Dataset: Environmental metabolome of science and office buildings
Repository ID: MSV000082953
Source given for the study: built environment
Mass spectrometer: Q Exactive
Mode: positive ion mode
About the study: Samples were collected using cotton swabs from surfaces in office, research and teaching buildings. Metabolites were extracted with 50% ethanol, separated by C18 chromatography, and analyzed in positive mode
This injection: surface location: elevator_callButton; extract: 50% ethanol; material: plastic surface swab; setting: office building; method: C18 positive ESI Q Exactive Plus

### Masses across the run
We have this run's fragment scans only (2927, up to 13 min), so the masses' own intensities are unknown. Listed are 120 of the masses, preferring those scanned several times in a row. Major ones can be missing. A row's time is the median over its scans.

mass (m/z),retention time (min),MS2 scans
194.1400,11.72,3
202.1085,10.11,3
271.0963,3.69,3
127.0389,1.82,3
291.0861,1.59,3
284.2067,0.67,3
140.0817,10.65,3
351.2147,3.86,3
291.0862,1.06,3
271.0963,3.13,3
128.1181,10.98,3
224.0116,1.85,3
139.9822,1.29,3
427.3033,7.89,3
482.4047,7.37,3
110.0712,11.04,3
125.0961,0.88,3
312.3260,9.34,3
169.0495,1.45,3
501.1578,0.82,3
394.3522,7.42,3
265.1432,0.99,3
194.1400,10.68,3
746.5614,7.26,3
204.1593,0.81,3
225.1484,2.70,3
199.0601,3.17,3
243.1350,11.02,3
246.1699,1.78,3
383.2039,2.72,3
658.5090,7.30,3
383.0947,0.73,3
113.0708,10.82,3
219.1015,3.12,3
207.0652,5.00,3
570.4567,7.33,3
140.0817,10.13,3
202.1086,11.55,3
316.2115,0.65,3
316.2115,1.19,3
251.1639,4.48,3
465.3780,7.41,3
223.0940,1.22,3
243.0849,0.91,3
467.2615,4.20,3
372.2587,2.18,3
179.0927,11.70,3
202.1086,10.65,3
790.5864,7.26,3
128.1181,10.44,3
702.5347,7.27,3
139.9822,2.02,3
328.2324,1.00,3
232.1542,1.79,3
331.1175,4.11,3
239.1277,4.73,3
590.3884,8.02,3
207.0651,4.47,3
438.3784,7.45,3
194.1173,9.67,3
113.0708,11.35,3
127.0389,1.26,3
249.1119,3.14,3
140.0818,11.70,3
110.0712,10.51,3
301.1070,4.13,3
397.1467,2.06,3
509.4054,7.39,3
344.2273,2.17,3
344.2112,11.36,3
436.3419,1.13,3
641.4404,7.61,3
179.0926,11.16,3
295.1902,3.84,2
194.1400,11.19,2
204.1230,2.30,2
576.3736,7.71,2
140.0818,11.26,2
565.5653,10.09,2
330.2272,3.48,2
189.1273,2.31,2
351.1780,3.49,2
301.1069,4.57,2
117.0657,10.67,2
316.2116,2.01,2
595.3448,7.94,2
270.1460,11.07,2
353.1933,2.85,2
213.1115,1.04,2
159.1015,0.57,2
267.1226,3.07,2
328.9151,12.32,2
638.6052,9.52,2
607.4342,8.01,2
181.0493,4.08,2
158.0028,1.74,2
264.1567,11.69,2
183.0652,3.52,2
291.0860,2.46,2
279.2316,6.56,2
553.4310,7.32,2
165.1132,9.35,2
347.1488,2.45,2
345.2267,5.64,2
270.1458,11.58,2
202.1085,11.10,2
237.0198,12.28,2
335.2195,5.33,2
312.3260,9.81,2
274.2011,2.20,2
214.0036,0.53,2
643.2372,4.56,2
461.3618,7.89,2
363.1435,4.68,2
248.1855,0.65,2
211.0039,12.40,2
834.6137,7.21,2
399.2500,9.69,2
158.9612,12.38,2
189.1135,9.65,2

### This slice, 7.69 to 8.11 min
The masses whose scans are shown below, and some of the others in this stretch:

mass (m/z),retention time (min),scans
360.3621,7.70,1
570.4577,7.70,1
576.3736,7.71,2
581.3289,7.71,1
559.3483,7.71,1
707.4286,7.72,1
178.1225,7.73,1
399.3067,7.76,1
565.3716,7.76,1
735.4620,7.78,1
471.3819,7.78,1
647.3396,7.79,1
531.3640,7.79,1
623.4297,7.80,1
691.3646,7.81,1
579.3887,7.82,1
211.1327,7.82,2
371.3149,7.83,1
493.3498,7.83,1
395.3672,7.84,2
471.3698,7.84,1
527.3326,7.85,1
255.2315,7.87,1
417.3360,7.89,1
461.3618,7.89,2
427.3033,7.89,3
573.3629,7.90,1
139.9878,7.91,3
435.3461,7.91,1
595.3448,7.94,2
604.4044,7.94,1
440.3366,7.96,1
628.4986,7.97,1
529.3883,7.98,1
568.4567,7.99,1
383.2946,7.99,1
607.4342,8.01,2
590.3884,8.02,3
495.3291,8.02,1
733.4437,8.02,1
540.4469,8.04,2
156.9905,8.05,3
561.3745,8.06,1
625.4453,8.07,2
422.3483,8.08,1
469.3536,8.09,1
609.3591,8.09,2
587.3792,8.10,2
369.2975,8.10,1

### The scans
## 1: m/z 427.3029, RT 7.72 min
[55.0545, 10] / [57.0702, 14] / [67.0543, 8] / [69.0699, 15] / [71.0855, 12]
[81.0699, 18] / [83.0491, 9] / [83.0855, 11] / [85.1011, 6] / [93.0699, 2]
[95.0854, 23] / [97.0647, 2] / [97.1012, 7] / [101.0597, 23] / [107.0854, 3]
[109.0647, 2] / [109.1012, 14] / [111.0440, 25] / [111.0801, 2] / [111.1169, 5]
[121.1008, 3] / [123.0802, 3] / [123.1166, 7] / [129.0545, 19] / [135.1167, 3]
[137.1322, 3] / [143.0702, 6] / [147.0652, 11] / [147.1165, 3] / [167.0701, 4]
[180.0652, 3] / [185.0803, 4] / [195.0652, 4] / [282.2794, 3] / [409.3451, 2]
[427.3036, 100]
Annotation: Candidate ion formulas, none certain: C22H44NaO6+ 0.12. Fragments with one fitting formula: 147.1165 C11H15+, 147.0652 C6H11O4+, 143.0702 C7H11O3+, 137.1322 C10H17+, 135.1167 C10H15+, 129.0545 C6H9O3+, 123.1166 C9H15+, 123.0802 C8H11O+, 121.1008 C9H13+, 111.1169 C8H15+, 111.0801 C7H11O+, 111.0440 C6H7O2+, 109.1012 C8H13+, 109.0647 C7H9O+, 107.0854 C8H11+, 101.0597 C5H9O2+, 97.1012 C7H13+, 97.0647 C6H9O+, 95.0854 C7H11+, 93.0699 C7H9+, 85.1011 C6H13+, 83.0855 C6H11+, 83.0491 C5H7O+, 81.0699 C6H9+, 71.0855 C5H11+, 69.0699 C5H9+, 67.0543 C5H7+, 57.0702 C4H9+, 55.0545 C4H7+.

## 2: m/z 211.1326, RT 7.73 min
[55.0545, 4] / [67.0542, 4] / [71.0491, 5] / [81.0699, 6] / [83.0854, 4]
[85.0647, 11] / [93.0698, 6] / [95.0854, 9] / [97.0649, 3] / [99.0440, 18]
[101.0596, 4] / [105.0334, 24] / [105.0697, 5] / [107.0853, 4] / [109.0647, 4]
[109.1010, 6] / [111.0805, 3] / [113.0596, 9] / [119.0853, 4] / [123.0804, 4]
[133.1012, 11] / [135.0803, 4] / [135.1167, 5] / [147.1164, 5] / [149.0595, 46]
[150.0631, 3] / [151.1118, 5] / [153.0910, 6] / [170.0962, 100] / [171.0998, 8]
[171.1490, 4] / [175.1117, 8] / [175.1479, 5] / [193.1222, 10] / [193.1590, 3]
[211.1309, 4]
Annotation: Ion C12H19O3+, likely [M+H]+ of C12H18O3; structure open.
Fragment ions: 55.0545 C4H7+; 71.0491 C4H7O+; 81.0699 C6H9+; 85.0647 C5H9O+; 93.0698 C7H9+; 95.0854 C7H11+; 99.0440 C5H7O2+; 101.0596 C5H9O2+; 105.0334 C7H5O+; 105.0697 C8H9+; 109.0647 C7H9O+; 109.1010 C8H13+; 113.0596 C6H9O2+ loss of C6H10O; 133.1012 C10H13+ loss of C2H6O3; 135.0803 C9H11O+ loss of C3H8O2; 135.1167 C10H15+ loss of C2H4O3; 147.1164 C11H15+ loss of CH2O2 + H2O; 149.0595 C9H9O2+; 151.1118 C10H15O+ loss of C2H4O2; 153.0910 C9H13O2+ loss of C3H6O; 175.1117 C12H15O+ loss of 2 H2O; 193.1222 C12H17O2+ loss of H2O; 211.1309 C12H19O3+ precursor

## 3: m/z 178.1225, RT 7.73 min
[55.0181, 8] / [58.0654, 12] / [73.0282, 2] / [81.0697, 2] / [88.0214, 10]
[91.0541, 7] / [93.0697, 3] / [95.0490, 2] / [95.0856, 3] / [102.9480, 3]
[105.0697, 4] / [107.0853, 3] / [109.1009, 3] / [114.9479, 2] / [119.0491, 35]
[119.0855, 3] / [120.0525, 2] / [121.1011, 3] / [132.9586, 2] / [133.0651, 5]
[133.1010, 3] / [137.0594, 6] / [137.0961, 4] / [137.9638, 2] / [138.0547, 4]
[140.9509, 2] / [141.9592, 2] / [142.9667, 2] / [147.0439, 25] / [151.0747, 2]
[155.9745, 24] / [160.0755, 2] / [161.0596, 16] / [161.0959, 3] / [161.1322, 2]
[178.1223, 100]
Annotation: Composition C11H16NO+; not identified further.

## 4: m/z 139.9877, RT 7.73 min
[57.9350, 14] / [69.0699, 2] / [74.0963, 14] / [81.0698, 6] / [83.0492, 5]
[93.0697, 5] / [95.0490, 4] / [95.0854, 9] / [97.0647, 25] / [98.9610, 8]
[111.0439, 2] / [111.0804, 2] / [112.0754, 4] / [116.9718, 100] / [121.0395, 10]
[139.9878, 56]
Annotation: Reads as inorganic or metal-containing ion. This scan alone may not settle the call.

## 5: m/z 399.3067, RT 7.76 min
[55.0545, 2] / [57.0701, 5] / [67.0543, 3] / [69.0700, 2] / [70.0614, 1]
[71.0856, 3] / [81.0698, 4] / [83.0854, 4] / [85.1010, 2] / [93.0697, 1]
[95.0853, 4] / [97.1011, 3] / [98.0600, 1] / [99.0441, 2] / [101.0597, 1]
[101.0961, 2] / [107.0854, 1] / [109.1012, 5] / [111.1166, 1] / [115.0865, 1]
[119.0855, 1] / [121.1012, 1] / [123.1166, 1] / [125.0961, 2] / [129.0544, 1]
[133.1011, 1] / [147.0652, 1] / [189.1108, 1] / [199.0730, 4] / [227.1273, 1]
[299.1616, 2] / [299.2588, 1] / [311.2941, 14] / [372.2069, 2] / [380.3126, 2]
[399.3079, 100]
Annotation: Ion C21H44NaO5+, likely [M+Na]+ of C21H44O5; structure open. Likely class: Organooxygen compounds. Another ion of the same compound would help confirm this.
Fragment ions: 55.0545 C4H7+; 57.0701 C4H9+; 67.0543 C5H7+; 69.0700 C5H9+; 71.0856 C5H11+; 81.0698 C6H9+; 83.0854 C6H11+; 85.1010 C6H13+; 93.0697 C7H9+; 95.0853 C7H11+; 97.1011 C7H13+; 99.0441 C5H7O2+; 101.0597 C5H9O2+; 101.0961 C6H13O+; 107.0854 C8H11+; 109.1012 C8H13+; 111.1166 C8H15+; 119.0855 C9H11+; 121.1012 C9H13+; 123.1166 C9H15+; 129.0544 C6H9O3+; 133.1011 C10H13+; 147.0652 C6H11O4+; 299.2588 C18H35O3+; 311.2941 C20H39O2+; 399.3079 C21H44NaO5+ precursor

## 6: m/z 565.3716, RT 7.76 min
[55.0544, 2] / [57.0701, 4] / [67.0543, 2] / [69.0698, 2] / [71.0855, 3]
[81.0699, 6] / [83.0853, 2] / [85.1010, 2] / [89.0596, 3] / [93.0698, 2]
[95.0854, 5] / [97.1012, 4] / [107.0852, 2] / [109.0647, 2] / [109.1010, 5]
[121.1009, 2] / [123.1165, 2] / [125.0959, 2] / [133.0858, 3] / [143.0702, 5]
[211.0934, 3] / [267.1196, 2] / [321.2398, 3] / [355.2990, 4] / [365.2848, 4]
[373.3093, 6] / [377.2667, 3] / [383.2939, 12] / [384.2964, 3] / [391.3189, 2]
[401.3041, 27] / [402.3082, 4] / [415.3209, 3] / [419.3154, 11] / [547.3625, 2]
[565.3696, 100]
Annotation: Ion C30H54NaO8+, likely [M+Na]+ of C30H54O8; structure open. Another ion of the same compound would help confirm this.
Fragment ions: 55.0544 C4H7+; 57.0701 C4H9+; 67.0543 C5H7+; 69.0698 C5H9+; 71.0855 C5H11+; 81.0699 C6H9+; 83.0853 C6H11+; 85.1010 C6H13+; 93.0698 C7H9+; 95.0854 C7H11+; 97.1012 C7H13+; 107.0852 C8H11+; 109.0647 C7H9O+; 109.1010 C8H13+; 121.1009 C9H13+; 123.1165 C9H15+; 143.0702 C7H11O3+; 211.0934 C9H16NaO4+; 267.1196 C12H20NaO5+; 321.2398 C18H34NaO3+; 373.3093 C25H41O2+; 377.2667 C21H38NaO4+; 391.3189 C23H44NaO3+; 415.3209 C27H43O3+; 419.3154 C26H43O4+; 565.3696 C30H54NaO8+ precursor

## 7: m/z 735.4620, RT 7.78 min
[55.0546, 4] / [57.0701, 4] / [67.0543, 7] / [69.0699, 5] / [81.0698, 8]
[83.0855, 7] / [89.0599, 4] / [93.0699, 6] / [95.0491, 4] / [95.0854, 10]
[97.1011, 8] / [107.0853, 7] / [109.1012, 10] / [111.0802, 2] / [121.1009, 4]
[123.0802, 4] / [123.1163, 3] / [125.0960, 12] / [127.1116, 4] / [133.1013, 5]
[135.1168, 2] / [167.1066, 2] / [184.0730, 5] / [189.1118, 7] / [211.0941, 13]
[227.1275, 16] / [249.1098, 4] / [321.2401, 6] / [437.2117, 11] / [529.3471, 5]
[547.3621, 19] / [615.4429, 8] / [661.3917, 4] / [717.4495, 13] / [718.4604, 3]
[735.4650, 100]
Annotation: Fragments with one fitting formula: 167.1066 C10H15O2+, 135.1168 C10H15+, 133.1013 C10H13+, 127.1116 C8H15O+, 123.1163 C9H15+, 123.0802 C8H11O+, 121.1009 C9H13+, 111.0802 C7H11O+, 109.1012 C8H13+, 107.0853 C8H11+, 97.1011 C7H13+, 95.0854 C7H11+, 95.0491 C6H7O+, 93.0699 C7H9+, 89.0599 C4H9O2+, 83.0855 C6H11+, 81.0698 C6H9+, 69.0699 C5H9+, 67.0543 C5H7+, 57.0701 C4H9+, 55.0546 C4H7+.

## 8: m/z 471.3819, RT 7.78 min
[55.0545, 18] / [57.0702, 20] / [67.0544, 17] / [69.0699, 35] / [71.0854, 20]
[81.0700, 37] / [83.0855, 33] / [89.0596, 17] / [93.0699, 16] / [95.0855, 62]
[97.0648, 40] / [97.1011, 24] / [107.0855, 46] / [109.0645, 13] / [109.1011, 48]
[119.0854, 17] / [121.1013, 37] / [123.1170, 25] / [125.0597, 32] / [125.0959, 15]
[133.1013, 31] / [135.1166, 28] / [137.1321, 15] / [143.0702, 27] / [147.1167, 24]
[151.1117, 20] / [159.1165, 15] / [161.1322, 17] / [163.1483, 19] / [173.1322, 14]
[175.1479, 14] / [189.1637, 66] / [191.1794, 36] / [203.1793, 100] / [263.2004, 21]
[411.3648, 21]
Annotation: Composition C31H51O3+; not identified further. Likely class: Prenol lipids.
Fragment ions: 55.0545 C4H7+; 57.0702 C4H9+; 67.0544 C5H7+; 69.0699 C5H9+; 71.0854 C5H11+; 81.0700 C6H9+; 83.0855 C6H11+; 93.0699 C7H9+; 95.0855 C7H11+; 97.0648 C6H9O+; 97.1011 C7H13+; 107.0855 C8H11+; 109.0645 C7H9O+; 109.1011 C8H13+; 119.0854 C9H11+; 121.1013 C9H13+; 123.1170 C9H15+; 125.0597 C7H9O2+; 133.1013 C10H13+; 135.1166 C10H15+; 137.1321 C10H17+; 143.0702 C7H11O3+; 147.1167 C11H15+; 151.1117 C10H15O+; 159.1165 C12H15+; 161.1322 C12H17+; 163.1483 C12H19+; 173.1322 C13H17+; 175.1479 C13H19+; 189.1637 C14H21+; 191.1794 C14H23+; 203.1793 C15H23+; 263.2004 C17H27O2+

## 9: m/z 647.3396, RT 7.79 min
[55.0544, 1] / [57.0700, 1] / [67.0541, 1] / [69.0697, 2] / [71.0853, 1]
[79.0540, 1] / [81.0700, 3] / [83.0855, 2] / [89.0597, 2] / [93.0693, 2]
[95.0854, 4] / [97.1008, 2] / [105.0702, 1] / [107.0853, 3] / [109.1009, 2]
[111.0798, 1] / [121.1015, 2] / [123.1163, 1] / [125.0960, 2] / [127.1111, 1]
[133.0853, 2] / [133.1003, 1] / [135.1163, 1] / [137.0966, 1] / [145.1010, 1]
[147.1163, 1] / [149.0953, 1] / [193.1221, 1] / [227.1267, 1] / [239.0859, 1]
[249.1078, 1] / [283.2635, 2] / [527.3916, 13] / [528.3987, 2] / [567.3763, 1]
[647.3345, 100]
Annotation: Fragments with one fitting formula: 147.1163 C11H15+, 145.1010 C11H13+, 135.1163 C10H15+, 123.1163 C9H15+, 121.1015 C9H13+, 109.1009 C8H13+, 107.0853 C8H11+, 105.0702 C8H9+, 97.1008 C7H13+, 95.0854 C7H11+, 93.0693 C7H9+, 89.0597 C4H9O2+, 83.0855 C6H11+, 81.0700 C6H9+, 79.0540 C6H7+, 71.0853 C5H11+, 69.0697 C5H9+, 67.0541 C5H7+, 57.0700 C4H9+, 55.0544 C4H7+.

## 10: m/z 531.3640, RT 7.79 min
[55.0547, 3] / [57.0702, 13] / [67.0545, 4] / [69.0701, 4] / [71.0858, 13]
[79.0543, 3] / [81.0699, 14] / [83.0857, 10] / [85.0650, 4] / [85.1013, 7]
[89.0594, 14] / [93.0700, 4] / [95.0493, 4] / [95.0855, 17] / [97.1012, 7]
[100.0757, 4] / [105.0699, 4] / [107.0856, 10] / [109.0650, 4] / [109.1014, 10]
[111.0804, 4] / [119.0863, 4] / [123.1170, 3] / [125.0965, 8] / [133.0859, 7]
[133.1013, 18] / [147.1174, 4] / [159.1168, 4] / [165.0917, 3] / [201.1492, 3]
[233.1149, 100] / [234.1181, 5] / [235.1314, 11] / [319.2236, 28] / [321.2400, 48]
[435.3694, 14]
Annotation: Fragments with one fitting formula: 133.1013 C10H13+, 133.0859 C6H13O3+, 109.1014 C8H13+, 107.0856 C8H11+, 97.1012 C7H13+, 95.0855 C7H11+, 89.0594 C4H9O2+, 85.1013 C6H13+, 83.0857 C6H11+, 81.0699 C6H9+, 71.0858 C5H11+, 57.0702 C4H9+.

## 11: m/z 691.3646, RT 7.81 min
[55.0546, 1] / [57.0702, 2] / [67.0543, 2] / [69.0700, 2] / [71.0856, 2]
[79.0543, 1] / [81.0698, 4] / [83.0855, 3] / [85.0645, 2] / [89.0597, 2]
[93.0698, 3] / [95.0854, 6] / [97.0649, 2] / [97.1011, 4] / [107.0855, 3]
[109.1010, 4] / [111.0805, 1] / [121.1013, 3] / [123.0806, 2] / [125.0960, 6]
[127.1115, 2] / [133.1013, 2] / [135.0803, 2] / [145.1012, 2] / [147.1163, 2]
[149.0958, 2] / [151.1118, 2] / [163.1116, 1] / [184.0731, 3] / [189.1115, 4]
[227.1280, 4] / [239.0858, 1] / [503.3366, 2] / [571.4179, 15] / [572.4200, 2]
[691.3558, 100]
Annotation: Fragments with one fitting formula: 163.1116 C11H15O+, 151.1118 C10H15O+, 149.0958 C10H13O+, 147.1163 C11H15+, 145.1012 C11H13+, 135.0803 C9H11O+, 133.1013 C10H13+, 127.1115 C8H15O+, 123.0806 C8H11O+, 121.1013 C9H13+, 111.0805 C7H11O+, 109.1010 C8H13+, 107.0855 C8H11+, 97.1011 C7H13+, 97.0649 C6H9O+, 95.0854 C7H11+, 93.0698 C7H9+, 89.0597 C4H9O2+, 85.0645 C5H9O+, 83.0855 C6H11+, 81.0698 C6H9+, 79.0543 C6H7+, 71.0856 C5H11+, 69.0700 C5H9+, 67.0543 C5H7+, 57.0702 C4H9+, 55.0546 C4H7+.

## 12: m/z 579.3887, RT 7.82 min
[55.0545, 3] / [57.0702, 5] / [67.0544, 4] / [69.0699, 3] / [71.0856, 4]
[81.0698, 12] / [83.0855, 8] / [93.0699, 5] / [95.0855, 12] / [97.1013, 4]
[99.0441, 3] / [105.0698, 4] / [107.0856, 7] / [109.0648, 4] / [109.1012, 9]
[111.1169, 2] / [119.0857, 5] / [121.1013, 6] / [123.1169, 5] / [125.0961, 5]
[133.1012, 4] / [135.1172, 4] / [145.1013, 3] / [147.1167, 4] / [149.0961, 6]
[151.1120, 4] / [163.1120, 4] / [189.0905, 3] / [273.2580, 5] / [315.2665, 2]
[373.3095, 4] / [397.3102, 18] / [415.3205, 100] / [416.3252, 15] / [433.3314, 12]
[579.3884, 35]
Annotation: Ion C33H55O8+, likely [M+H]+ of C33H54O8; structure open.
Fragment ions: 57.0702 C4H9+; 71.0856 C5H11+; 81.0698 C6H9+; 83.0855 C6H11+; 93.0699 C7H9+; 95.0855 C7H11+; 97.1013 C7H13+; 105.0698 C8H9+; 107.0856 C8H11+; 109.1012 C8H13+; 119.0857 C9H11+; 121.1013 C9H13+; 123.1169 C9H15+; 133.1012 C10H13+; 149.0961 C10H13O+; 163.1120 C11H15O+; 273.2580 C20H33+; 373.3095 C25H41O2+; 397.3102 C27H41O2+; 415.3205 C27H43O3+; 433.3314 C27H45O4+; 579.3884 C33H55O8+ precursor

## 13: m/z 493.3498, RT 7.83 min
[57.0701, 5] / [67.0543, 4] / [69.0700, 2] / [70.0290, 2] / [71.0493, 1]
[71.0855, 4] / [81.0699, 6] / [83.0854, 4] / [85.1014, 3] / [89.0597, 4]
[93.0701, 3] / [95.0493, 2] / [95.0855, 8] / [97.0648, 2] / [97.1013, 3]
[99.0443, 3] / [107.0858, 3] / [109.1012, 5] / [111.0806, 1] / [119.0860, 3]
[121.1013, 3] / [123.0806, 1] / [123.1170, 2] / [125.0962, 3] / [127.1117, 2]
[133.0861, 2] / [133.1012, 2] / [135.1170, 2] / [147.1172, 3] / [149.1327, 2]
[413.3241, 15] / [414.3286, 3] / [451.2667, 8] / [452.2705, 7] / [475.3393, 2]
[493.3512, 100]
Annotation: Ion formula probably C27H50NaO6+.
Fragment ions: 57.0701 C4H9+; 67.0543 C5H7+; 69.0700 C5H9+; 71.0493 C4H7O+; 71.0855 C5H11+; 81.0699 C6H9+; 83.0854 C6H11+; 85.1014 C6H13+; 93.0701 C7H9+; 95.0493 C6H7O+; 95.0855 C7H11+; 97.0648 C6H9O+; 97.1013 C7H13+; 99.0443 C5H7O2+; 107.0858 C8H11+; 109.1012 C8H13+; 111.0806 C7H11O+; 119.0860 C9H11+; 121.1013 C9H13+; 123.0806 C8H11O+; 123.1170 C9H15+; 127.1117 C8H15O+; 133.1012 C10H13+; 135.1170 C10H15+; 147.1172 C11H15+; 149.1327 C11H17+; 413.3241 C22H46NaO5+ loss of C5H4O; 475.3393 C27H48NaO5+ loss of H2O; 493.3512 C27H50NaO6+ precursor

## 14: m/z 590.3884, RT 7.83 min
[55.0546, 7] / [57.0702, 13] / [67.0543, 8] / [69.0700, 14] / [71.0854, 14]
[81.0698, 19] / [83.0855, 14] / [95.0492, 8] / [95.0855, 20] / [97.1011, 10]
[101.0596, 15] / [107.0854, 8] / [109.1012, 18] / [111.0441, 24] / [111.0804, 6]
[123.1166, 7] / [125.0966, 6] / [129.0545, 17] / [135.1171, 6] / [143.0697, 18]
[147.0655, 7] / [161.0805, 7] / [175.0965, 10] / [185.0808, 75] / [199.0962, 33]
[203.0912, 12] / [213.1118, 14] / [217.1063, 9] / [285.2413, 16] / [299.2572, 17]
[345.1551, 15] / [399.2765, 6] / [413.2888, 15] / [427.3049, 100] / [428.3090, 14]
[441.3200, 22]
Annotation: Ion formula probably C30H56NO10+.
Fragment ions: 55.0546 C4H7+; 57.0702 C4H9+; 67.0543 C5H7+; 69.0700 C5H9+; 71.0854 C5H11+; 81.0698 C6H9+; 83.0855 C6H11+; 95.0492 C6H7O+; 95.0855 C7H11+; 97.1011 C7H13+; 101.0596 C5H9O2+; 107.0854 C8H11+; 109.1012 C8H13+; 111.0441 C6H7O2+; 111.0804 C7H11O+; 123.1166 C9H15+; 129.0545 C6H9O3+; 135.1171 C10H15+; 143.0697 C7H11O3+; 147.0655 C6H11O4+; 161.0805 C7H13O4+; 175.0965 C8H15O4+; 185.0808 C9H13O4+; 199.0962 C10H15O4+; 203.0912 C9H15O5+; 213.1118 C11H17O4+; 217.1063 C10H17O5+; 285.2413 C17H33O3+; 299.2572 C18H35O3+; 345.1551 C16H25O8+; 413.2888 C23H41O6+; 427.3049 C24H43O6+; 441.3200 C25H45O6+

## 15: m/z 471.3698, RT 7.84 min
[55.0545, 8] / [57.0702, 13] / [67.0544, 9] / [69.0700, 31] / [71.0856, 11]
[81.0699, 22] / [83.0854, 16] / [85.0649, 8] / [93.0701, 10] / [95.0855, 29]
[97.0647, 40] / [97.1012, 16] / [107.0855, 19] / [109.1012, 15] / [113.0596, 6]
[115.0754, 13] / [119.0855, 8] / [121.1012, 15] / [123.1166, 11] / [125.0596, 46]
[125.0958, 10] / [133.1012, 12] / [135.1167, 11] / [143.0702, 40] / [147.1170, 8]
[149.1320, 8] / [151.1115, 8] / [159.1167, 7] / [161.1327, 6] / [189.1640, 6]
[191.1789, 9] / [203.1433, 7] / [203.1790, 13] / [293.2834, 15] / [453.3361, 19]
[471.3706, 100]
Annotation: Fragments with one fitting formula: 161.1327 C12H17+, 159.1167 C12H15+, 151.1115 C10H15O+, 149.1320 C11H17+, 147.1170 C11H15+, 143.0702 C7H11O3+, 135.1167 C10H15+, 133.1012 C10H13+, 125.0596 C7H9O2+, 123.1166 C9H15+, 121.1012 C9H13+, 119.0855 C9H11+, 115.0754 C6H11O2+, 113.0596 C6H9O2+, 109.1012 C8H13+, 107.0855 C8H11+, 97.1012 C7H13+, 97.0647 C6H9O+, 95.0855 C7H11+, 93.0701 C7H9+, 85.0649 C5H9O+, 83.0854 C6H11+, 81.0699 C6H9+, 71.0856 C5H11+, 69.0700 C5H9+, 67.0544 C5H7+, 57.0702 C4H9+, 55.0545 C4H7+.

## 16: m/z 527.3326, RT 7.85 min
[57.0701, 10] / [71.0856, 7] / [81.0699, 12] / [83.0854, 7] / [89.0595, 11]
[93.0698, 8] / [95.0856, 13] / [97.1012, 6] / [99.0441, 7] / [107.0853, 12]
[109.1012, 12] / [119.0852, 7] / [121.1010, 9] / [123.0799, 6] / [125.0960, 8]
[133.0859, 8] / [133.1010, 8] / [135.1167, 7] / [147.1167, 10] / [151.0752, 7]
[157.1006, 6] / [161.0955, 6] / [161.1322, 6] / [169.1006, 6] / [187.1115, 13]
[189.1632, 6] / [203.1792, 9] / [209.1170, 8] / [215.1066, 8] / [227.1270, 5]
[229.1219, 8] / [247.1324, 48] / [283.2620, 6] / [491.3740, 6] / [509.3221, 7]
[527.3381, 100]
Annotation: Candidate ion formulas, none certain: C27H47N2O8+ 0.87. If right, neutral C27H46N2O8, [M+H]+. Assuming C27H47N2O8+: assigned product ions: 509.3221 C27H45N2O7+, 283.2620 C18H35O2+, 247.1324 C15H19O3+, 229.1219 C15H17O2+, 227.1270 C12H19O4+, 215.1066 C14H15O2+, 209.1170 C12H17O3+, 203.1792 C15H23+, 189.1632 C14H21+, 187.1115 C13H15O+, 169.1006 C13H13+, 161.1322 C12H17+, 161.0955 C11H13O+, 157.1006 C12H13+, 151.0752 C9H11O2+, 147.1167 C11H15+, 135.1167 C10H15+, 133.1010 C10H13+, 123.0799 C8H11O+, 121.1010 C9H13+, 119.0852 C9H11+, 109.1012 C8H13+, 107.0853 C8H11+, 99.0441 C5H7O2+, 97.1012 C7H13+, 95.0856 C7H11+, 93.0698 C7H9+, 83.0854 C6H11+, 81.0699 C6H9+, 71.0856 C5H11+, 57.0701 C4H9+. Losses from the precursor: H2O to 509.3221.

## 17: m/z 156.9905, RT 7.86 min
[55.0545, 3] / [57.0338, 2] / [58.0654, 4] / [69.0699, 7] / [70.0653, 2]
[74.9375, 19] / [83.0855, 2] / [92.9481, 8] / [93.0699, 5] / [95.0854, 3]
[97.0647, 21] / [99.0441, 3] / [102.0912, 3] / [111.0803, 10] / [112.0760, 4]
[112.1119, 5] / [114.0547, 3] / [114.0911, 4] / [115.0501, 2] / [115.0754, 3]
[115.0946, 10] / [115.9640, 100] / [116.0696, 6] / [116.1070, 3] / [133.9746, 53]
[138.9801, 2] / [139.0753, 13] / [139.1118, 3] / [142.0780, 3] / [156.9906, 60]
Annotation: Reads as inorganic or metal-containing ion. This scan alone may not settle the call.

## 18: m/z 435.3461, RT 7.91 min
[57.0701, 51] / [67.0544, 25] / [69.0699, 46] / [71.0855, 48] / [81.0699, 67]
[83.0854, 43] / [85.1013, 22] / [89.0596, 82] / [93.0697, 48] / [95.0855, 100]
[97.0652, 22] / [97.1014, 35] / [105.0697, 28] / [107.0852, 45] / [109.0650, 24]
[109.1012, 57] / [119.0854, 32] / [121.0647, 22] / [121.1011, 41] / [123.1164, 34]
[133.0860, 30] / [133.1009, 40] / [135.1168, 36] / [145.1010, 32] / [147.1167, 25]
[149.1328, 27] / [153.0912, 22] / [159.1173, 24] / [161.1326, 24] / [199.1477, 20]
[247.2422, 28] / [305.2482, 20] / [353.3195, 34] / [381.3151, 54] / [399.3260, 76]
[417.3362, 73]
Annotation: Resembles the [M+H-H2O]+ spectrum of cholestan-6-oxo-3,5-diol (LMST01010126) (CC(C)CCCC(C)C1CCC2C3CC(=O)C4(O)CC(O)CCC4(C)C3CCC12C, m/z 401.3414); the precursor differs by +H2O2. That gives C27H47O4+. The formula is firmer than the structure.
Fragment ions: 57.0701 C4H9+; 67.0544 C5H7+; 69.0699 C5H9+; 71.0855 C5H11+; 81.0699 C6H9+; 83.0854 C6H11+; 93.0697 C7H9+; 95.0855 C7H11+; 97.1014 C7H13+; 105.0697 C8H9+; 107.0852 C8H11+; 109.1012 C8H13+; 119.0854 C9H11+; 121.0647 C8H9O+; 121.1011 C9H13+; 123.1164 C9H15+; 133.1009 C10H13+; 135.1168 C10H15+; 145.1010 C11H13+; 147.1167 C11H15+; 149.1328 C11H17+; 153.0912 C9H13O2+; 159.1173 C12H15+; 161.1326 C12H17+; 199.1477 C15H19+; 399.3260 C27H43O2+ loss of 2 H2O; 417.3362 C27H45O3+ loss of H2O

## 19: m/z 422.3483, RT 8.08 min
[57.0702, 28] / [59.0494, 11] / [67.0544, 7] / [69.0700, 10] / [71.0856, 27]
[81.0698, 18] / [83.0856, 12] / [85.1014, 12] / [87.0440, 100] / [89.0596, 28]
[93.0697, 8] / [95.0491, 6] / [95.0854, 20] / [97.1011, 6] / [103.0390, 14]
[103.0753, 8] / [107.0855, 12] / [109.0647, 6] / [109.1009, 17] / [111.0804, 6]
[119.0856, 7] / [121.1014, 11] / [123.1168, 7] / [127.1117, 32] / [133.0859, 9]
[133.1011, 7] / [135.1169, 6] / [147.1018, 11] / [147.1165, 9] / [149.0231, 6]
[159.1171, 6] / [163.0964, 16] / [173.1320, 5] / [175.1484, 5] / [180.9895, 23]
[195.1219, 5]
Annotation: Ion C22H48NO6+, likely [M+NH4]+ of C22H44O6; structure open.
Fragment ions: 57.0702 C4H9+; 59.0494 C3H7O+; 67.0544 C5H7+; 69.0700 C5H9+; 71.0856 C5H11+; 81.0698 C6H9+; 83.0856 C6H11+; 85.1014 C6H13+; 87.0440 C4H7O2+; 93.0697 C7H9+; 95.0491 C6H7O+; 95.0854 C7H11+; 97.1011 C7H13+; 103.0390 C4H7O3+; 103.0753 C5H11O2+; 107.0855 C8H11+; 109.0647 C7H9O+; 109.1009 C8H13+; 111.0804 C7H11O+; 119.0856 C9H11+; 121.1014 C9H13+; 123.1168 C9H15+; 127.1117 C8H15O+; 133.1011 C10H13+; 135.1169 C10H15+; 147.1018 C7H15O3+; 147.1165 C11H15+; 159.1171 C12H15+; 163.0964 C7H15O4+; 173.1320 C13H17+; 175.1484 C13H19+; 195.1219 C8H19O5+

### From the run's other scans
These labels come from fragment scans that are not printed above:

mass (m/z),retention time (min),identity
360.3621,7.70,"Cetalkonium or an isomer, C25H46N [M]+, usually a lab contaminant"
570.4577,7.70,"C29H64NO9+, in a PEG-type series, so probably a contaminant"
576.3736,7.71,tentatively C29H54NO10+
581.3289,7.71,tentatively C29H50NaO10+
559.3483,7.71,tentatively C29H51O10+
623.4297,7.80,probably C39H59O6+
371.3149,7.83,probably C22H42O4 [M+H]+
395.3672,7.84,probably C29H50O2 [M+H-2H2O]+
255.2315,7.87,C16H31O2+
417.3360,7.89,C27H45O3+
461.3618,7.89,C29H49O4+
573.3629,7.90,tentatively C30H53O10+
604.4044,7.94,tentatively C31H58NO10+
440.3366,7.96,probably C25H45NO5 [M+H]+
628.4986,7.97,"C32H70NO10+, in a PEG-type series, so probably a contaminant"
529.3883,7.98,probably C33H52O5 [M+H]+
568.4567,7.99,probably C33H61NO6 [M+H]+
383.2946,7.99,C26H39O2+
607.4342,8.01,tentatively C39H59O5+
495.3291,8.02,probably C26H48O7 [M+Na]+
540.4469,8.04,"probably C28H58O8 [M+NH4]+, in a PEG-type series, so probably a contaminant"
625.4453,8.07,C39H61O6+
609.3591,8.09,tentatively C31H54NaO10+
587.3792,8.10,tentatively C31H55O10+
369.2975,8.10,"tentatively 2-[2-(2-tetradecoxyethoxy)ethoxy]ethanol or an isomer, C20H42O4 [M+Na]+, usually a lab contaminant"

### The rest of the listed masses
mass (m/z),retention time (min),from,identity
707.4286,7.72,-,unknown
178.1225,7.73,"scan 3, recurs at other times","probably C11H16NO+ (perhaps background, or a peak's tail)"
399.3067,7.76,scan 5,probably C21H44O5 [M+Na]+
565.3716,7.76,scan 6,probably C30H54O8 [M+Na]+
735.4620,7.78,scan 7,unknown
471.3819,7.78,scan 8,C31H51O3+
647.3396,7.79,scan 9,unknown
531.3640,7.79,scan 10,unknown
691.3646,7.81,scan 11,unknown
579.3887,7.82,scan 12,probably C33H54O8 [M+H]+
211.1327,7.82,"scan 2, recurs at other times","probably C12H18O3 [M+H]+ (perhaps background, or a peak's tail)"
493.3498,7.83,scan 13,tentatively C27H50NaO6+
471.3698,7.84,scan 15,unknown
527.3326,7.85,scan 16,unknown
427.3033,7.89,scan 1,unknown
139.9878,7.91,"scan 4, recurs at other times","probably an inorganic or metal-containing ion (perhaps background, or a peak's tail)"
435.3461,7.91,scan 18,C27H47O4+
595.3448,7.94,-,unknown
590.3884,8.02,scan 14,tentatively C30H56NO10+
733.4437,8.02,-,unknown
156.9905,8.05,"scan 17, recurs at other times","probably an inorganic or metal-containing ion (perhaps background, or a peak's tail)"
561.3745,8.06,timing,"probably [M+K]+ of the molecule that gives 540.4469 (C28H58O8), in a PEG-type series, so probably a contaminant"
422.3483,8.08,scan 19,probably C22H44O6 [M+NH4]+
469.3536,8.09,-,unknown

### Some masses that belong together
- At 8.04 min, 2 masses probably come from one molecule, C28H58O8, in a PEG-type series, so probably a contaminant: 540.4469 [M+NH4]+ and 561.3745 [M+K]+.